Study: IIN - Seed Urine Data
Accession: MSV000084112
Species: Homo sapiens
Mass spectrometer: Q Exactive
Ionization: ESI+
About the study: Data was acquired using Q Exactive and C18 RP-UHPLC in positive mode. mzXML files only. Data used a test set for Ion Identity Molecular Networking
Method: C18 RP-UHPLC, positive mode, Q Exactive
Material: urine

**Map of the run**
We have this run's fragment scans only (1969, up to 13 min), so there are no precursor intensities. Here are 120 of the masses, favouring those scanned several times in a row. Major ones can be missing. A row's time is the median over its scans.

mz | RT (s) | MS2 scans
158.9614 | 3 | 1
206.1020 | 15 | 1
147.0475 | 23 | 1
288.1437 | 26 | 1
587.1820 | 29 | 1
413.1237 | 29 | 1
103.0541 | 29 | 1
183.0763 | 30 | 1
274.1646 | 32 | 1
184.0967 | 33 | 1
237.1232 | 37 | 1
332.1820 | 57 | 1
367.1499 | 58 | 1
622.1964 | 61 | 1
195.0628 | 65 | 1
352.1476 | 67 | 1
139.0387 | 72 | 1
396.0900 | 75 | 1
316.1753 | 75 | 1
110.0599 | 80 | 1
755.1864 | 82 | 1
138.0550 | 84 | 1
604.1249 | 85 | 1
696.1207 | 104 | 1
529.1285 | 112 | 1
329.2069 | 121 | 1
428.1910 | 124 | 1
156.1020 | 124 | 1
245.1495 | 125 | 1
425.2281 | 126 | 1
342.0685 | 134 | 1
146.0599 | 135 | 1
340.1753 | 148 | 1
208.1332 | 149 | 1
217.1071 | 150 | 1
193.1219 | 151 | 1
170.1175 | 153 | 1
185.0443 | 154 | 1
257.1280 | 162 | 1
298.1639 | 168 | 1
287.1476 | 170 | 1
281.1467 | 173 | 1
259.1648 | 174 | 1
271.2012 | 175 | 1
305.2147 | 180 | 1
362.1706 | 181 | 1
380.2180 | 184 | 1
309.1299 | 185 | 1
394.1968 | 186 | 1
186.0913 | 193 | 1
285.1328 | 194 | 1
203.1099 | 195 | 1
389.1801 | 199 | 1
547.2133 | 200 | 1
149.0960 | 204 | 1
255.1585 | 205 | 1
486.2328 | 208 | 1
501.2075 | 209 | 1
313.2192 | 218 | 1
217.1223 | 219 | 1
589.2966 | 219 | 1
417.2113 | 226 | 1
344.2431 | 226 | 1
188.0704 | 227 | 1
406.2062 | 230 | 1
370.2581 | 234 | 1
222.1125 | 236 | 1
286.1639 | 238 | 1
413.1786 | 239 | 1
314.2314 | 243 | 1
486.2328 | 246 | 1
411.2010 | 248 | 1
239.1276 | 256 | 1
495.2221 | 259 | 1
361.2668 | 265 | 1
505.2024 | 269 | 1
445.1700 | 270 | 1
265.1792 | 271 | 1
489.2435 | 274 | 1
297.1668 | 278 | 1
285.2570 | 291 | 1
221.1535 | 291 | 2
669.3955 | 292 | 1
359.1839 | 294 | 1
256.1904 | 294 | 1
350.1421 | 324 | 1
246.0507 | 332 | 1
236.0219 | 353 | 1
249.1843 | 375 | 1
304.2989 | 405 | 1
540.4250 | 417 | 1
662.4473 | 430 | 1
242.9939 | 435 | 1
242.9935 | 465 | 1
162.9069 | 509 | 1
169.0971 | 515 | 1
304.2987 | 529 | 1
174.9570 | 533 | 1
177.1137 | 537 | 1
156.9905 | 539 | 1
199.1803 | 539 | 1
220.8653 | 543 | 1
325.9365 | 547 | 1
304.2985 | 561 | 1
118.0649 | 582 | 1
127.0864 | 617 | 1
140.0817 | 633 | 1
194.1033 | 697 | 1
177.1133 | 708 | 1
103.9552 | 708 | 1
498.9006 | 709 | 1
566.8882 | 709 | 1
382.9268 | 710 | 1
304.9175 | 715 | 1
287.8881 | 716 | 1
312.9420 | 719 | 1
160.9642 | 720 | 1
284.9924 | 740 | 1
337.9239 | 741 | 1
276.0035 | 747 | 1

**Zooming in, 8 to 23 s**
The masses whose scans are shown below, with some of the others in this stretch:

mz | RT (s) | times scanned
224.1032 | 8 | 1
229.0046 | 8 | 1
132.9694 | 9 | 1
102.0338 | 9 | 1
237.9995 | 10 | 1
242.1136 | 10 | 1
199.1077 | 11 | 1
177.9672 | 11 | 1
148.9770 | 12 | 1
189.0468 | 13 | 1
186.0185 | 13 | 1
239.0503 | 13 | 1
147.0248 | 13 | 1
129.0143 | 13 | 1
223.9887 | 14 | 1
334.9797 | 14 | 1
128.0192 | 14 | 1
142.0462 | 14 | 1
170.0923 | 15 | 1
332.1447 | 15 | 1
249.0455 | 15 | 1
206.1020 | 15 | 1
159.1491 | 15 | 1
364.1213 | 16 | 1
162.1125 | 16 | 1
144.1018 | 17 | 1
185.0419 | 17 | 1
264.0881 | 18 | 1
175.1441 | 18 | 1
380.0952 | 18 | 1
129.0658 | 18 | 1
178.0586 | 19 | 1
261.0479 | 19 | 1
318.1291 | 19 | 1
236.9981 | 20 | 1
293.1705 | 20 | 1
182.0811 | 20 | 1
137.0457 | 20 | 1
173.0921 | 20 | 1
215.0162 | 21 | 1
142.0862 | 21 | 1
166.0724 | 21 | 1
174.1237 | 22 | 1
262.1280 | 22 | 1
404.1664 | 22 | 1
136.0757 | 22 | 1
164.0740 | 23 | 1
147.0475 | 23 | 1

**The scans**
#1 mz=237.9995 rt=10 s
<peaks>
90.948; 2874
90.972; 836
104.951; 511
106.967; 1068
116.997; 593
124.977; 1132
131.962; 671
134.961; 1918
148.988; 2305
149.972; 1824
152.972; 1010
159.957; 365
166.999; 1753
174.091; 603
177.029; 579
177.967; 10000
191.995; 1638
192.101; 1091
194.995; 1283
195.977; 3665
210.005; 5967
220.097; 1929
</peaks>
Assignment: Reads as inorganic or metal-containing ion. (p = 0.80)

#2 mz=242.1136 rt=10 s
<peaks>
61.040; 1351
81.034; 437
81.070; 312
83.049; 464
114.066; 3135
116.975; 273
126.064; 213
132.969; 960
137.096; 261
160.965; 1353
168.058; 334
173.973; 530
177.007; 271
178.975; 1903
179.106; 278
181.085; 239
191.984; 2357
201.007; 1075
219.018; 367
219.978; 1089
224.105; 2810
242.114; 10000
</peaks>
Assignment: Low-mass fragments fit 137.096 C9H13O+, 114.066 C4H8N3O+, 83.049 C5H7O+, 81.070 C6H9+, 81.034 C5H5O+.

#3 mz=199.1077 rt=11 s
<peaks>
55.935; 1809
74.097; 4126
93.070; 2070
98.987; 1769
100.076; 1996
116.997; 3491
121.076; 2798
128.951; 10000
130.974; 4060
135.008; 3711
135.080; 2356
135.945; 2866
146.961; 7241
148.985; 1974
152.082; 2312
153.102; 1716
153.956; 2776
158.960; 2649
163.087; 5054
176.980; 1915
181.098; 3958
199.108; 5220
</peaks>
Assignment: Ion formula C9H15N2O3+; adduct and structure open. This scan alone may not settle the call. Much of the strong signal is not assigned to this ion.

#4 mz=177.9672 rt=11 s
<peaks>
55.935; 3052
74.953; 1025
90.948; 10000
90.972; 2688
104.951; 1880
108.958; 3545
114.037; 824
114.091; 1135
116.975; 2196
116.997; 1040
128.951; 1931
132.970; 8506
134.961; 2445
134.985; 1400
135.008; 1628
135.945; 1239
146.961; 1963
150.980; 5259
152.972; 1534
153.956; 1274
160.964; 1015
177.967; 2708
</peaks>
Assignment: Reads as inorganic or metal-containing ion. (p = 0.80)

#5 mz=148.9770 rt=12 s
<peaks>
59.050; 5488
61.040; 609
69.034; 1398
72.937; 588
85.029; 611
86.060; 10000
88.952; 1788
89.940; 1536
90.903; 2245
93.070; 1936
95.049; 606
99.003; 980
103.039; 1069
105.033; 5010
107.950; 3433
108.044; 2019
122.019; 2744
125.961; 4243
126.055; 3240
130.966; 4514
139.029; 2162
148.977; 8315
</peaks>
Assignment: Likely iron adduct ion: FeC2H7NO3+. This scan alone may not settle the call. (p = 0.95)

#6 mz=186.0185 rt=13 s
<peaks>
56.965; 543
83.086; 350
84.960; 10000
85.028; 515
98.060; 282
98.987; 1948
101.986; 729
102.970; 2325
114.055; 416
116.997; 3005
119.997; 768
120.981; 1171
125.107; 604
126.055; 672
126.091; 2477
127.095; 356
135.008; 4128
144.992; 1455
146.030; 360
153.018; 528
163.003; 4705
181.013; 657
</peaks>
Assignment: Unknown.

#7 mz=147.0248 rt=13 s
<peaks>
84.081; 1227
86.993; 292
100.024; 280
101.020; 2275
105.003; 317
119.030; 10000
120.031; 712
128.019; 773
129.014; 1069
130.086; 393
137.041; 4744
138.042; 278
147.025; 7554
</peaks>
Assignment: Likely magnesium adduct ion: MgC2H7N2O4+. (p = 0.55)

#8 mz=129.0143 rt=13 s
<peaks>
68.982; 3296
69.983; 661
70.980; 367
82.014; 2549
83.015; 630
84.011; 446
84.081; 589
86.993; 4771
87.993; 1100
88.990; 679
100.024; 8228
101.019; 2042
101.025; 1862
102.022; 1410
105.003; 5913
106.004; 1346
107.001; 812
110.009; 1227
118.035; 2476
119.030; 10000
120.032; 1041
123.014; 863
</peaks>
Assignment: Likely magnesium adduct ion: MgC2H5N2O3+. (p = 0.80)

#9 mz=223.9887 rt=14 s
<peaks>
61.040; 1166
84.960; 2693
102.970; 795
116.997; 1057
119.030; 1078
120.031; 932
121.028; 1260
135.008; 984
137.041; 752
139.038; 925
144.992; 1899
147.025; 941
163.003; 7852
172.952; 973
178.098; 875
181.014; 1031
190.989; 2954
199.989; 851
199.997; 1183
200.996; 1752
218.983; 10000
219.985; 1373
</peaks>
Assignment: Reads as inorganic or metal-containing ion. This scan alone may not settle the call. (p = 0.58)

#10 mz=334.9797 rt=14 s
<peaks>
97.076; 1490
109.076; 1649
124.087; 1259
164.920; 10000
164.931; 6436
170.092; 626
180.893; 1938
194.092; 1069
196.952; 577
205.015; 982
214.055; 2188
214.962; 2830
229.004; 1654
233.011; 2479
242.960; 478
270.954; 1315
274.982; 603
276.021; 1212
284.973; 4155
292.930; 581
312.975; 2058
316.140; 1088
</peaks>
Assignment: Reads as inorganic or metal-containing ion. This scan alone may not settle the call. (p = 0.78)

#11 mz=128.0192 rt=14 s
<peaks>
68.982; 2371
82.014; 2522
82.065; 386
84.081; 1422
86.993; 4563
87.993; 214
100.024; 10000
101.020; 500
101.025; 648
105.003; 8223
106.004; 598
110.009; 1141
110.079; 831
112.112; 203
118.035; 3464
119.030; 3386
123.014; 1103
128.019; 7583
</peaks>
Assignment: Likely magnesium adduct ion: MgC3H6NO3+. (p = 0.73)

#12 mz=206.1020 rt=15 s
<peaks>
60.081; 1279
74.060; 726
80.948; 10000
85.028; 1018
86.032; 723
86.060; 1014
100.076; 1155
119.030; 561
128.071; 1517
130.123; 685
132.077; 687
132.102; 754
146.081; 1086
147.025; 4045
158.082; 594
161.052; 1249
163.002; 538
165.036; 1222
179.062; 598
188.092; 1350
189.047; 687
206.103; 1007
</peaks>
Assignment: Ion formula C8H16NO5+; adduct and structure open. This scan alone may not settle the call.

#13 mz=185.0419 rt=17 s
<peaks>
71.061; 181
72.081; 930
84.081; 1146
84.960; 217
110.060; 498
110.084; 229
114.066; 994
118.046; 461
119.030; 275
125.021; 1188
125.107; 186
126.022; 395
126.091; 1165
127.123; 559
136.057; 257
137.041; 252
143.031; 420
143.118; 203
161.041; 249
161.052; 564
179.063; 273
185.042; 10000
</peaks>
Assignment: Precursor loses C2H2O to 143.031, C2H4O2 to 125.021. Low-mass fragments fit 114.066 C4H8N3O+.

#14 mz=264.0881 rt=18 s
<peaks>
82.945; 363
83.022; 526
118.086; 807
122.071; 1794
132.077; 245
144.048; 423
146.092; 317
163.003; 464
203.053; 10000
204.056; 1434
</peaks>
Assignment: Low-mass fragments fit 122.071 C6H8N3+, 118.086 C5H12NO2+.

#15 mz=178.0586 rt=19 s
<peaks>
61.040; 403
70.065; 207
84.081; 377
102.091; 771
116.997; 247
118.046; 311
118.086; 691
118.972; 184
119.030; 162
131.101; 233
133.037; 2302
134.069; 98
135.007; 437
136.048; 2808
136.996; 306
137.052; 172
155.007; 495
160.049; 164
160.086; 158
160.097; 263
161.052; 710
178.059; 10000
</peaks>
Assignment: [M+Na]+ of C6H9N3O2; probably histidine, NC(Cc1c[nH]cn1)C(=O)O or a near isomer. (p = 0.74).
Peaks:
  178.059 = C6H9N3NaO2+ (precursor)
  160.049 = C6H7N3NaO+ loss of H2O
  136.048 = C4H7N3NaO+ loss of C2H2O
  133.037 = C5H6N2NaO+ loss of CH3NO
  70.065 = C4H8N+
Possible structures for C6H9N3O2 [M+Na]+ (probability):
  histidine, NC(Cc1c[nH]cn1)C(=O)O 0.47
  N-(6-oxo-4,5-dihydro-1H-pyridazin-5-yl)acetamide, CC(=O)NC1CC=NNC1=O 0.03
  other 0.50

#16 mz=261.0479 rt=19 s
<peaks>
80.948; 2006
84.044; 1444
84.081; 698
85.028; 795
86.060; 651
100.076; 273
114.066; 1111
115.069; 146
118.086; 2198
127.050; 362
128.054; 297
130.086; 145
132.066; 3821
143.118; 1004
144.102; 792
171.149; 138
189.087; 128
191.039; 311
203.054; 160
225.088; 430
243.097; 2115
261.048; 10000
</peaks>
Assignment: Likely formula C7H14N2O6 ([M+K]+, ion C7H14KN2O6+). (p = 0.89). Likely class: Organooxygen compounds. Another ion of the same compound would help confirm this.
Peaks:
  261.048 = C7H14KN2O6+ (precursor)
  132.066 = C5H10NO3+
  127.050 = C5H7N2O2+
  118.086 = C5H12NO2+
  100.076 = C5H10NO+
  86.060 = C4H8NO+
  85.028 = C4H5O2+
  84.081 = C5H10N+
  84.044 = C4H6NO+

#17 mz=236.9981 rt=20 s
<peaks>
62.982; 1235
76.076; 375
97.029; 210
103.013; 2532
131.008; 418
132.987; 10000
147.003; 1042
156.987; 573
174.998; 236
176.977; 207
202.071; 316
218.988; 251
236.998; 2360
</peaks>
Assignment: Reads as inorganic or metal-containing ion. This scan alone may not settle the call. (p = 0.78)

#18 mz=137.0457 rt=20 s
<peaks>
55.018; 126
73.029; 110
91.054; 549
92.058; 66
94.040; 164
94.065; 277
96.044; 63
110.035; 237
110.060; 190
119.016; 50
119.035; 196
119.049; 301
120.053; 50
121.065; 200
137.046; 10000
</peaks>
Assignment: Likely formula C5H4N4O ([M+H]+, ion C5H5N4O+).

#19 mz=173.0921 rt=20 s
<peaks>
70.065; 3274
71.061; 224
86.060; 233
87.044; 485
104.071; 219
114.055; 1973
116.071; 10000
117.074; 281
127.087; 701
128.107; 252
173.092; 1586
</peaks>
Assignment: [M+H]+ of C7H12N2O3; a weak lead is Glycyl-L-proline, NCC(=O)N1CCCC1C(=O)O or something close to it. (p = 0.65).
Peaks:
  173.092 = C7H13N2O3+ (precursor)
  127.087 = C6H11N2O+ loss of CH2O2
  116.071 = C5H10NO2+ loss of C2H3NO
  114.055 = C5H8NO2+ loss of C2H5NO
  87.044 = C4H7O2+ loss of C3H6N2O
  70.065 = C4H8N+

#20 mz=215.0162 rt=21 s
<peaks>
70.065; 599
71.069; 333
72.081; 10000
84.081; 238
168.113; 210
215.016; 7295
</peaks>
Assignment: Ion formula probably C6H8NaO7+. The call may need more than this one scan. Much of the strong signal is not assigned to this ion.

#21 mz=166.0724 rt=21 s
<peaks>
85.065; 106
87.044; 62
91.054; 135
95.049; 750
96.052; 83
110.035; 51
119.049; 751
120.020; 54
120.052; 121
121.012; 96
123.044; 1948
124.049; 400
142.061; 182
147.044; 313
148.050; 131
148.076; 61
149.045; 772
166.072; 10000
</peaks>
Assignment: Ion formula probably C6H8N5O+.

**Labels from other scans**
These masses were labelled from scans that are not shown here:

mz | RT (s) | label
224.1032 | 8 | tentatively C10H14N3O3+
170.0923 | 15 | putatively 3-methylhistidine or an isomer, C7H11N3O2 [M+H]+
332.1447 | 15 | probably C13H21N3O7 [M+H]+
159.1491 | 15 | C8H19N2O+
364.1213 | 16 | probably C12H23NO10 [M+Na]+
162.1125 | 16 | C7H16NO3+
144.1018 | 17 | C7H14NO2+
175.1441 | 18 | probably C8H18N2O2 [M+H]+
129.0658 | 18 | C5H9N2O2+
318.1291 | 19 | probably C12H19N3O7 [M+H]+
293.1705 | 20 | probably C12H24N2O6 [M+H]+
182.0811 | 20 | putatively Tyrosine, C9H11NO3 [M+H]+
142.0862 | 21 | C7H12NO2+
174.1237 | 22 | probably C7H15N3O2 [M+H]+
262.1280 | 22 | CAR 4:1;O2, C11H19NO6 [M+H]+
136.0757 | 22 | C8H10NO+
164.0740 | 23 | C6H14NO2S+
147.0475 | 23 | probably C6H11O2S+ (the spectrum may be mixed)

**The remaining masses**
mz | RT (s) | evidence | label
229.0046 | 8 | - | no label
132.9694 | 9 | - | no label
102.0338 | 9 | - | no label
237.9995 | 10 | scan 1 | probably an inorganic or metal-containing ion
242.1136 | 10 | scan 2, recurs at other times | no label (perhaps background, or a peak's tail)
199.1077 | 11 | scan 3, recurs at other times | probably C9H15N2O3+ (the spectrum may be mixed) (perhaps background, or a peak's tail)
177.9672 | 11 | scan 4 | probably an inorganic or metal-containing ion
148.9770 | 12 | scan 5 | probably an iron adduct ion
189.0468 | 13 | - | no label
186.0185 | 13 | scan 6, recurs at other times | no label (perhaps background, or a peak's tail)
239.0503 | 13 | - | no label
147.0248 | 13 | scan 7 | probably a magnesium adduct ion
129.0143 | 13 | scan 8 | probably a magnesium adduct ion
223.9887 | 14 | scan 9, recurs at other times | probably an inorganic or metal-containing ion (perhaps background, or a peak's tail)
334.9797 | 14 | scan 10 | probably an inorganic or metal-containing ion
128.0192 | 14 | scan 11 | probably a magnesium adduct ion
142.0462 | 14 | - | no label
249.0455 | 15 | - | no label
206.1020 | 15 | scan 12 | probably C8H16NO5+
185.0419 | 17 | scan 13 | no label
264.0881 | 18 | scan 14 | no label
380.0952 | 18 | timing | probably [M+K]+ of the molecule that gives 364.1213 (C12H23NO10)
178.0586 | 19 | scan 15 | likely histidine or an isomer, C6H9N3O2 [M+Na]+
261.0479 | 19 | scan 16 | probably C7H14N2O6 [M+K]+
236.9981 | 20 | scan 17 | probably an inorganic or metal-containing ion
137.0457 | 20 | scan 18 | probably C5H4N4O [M+H]+
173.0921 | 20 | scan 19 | tentatively Glycyl-L-proline or an isomer, C7H12N2O3 [M+H]+
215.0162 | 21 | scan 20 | tentatively C6H8NaO7+ (the spectrum may be mixed)
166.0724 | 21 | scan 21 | tentatively C6H8N5O+
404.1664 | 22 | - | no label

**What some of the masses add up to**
- At 16 s, 2 masses probably come from one molecule, C12H23NO10: 364.1213 [M+Na]+ and 380.0952 [M+K]+.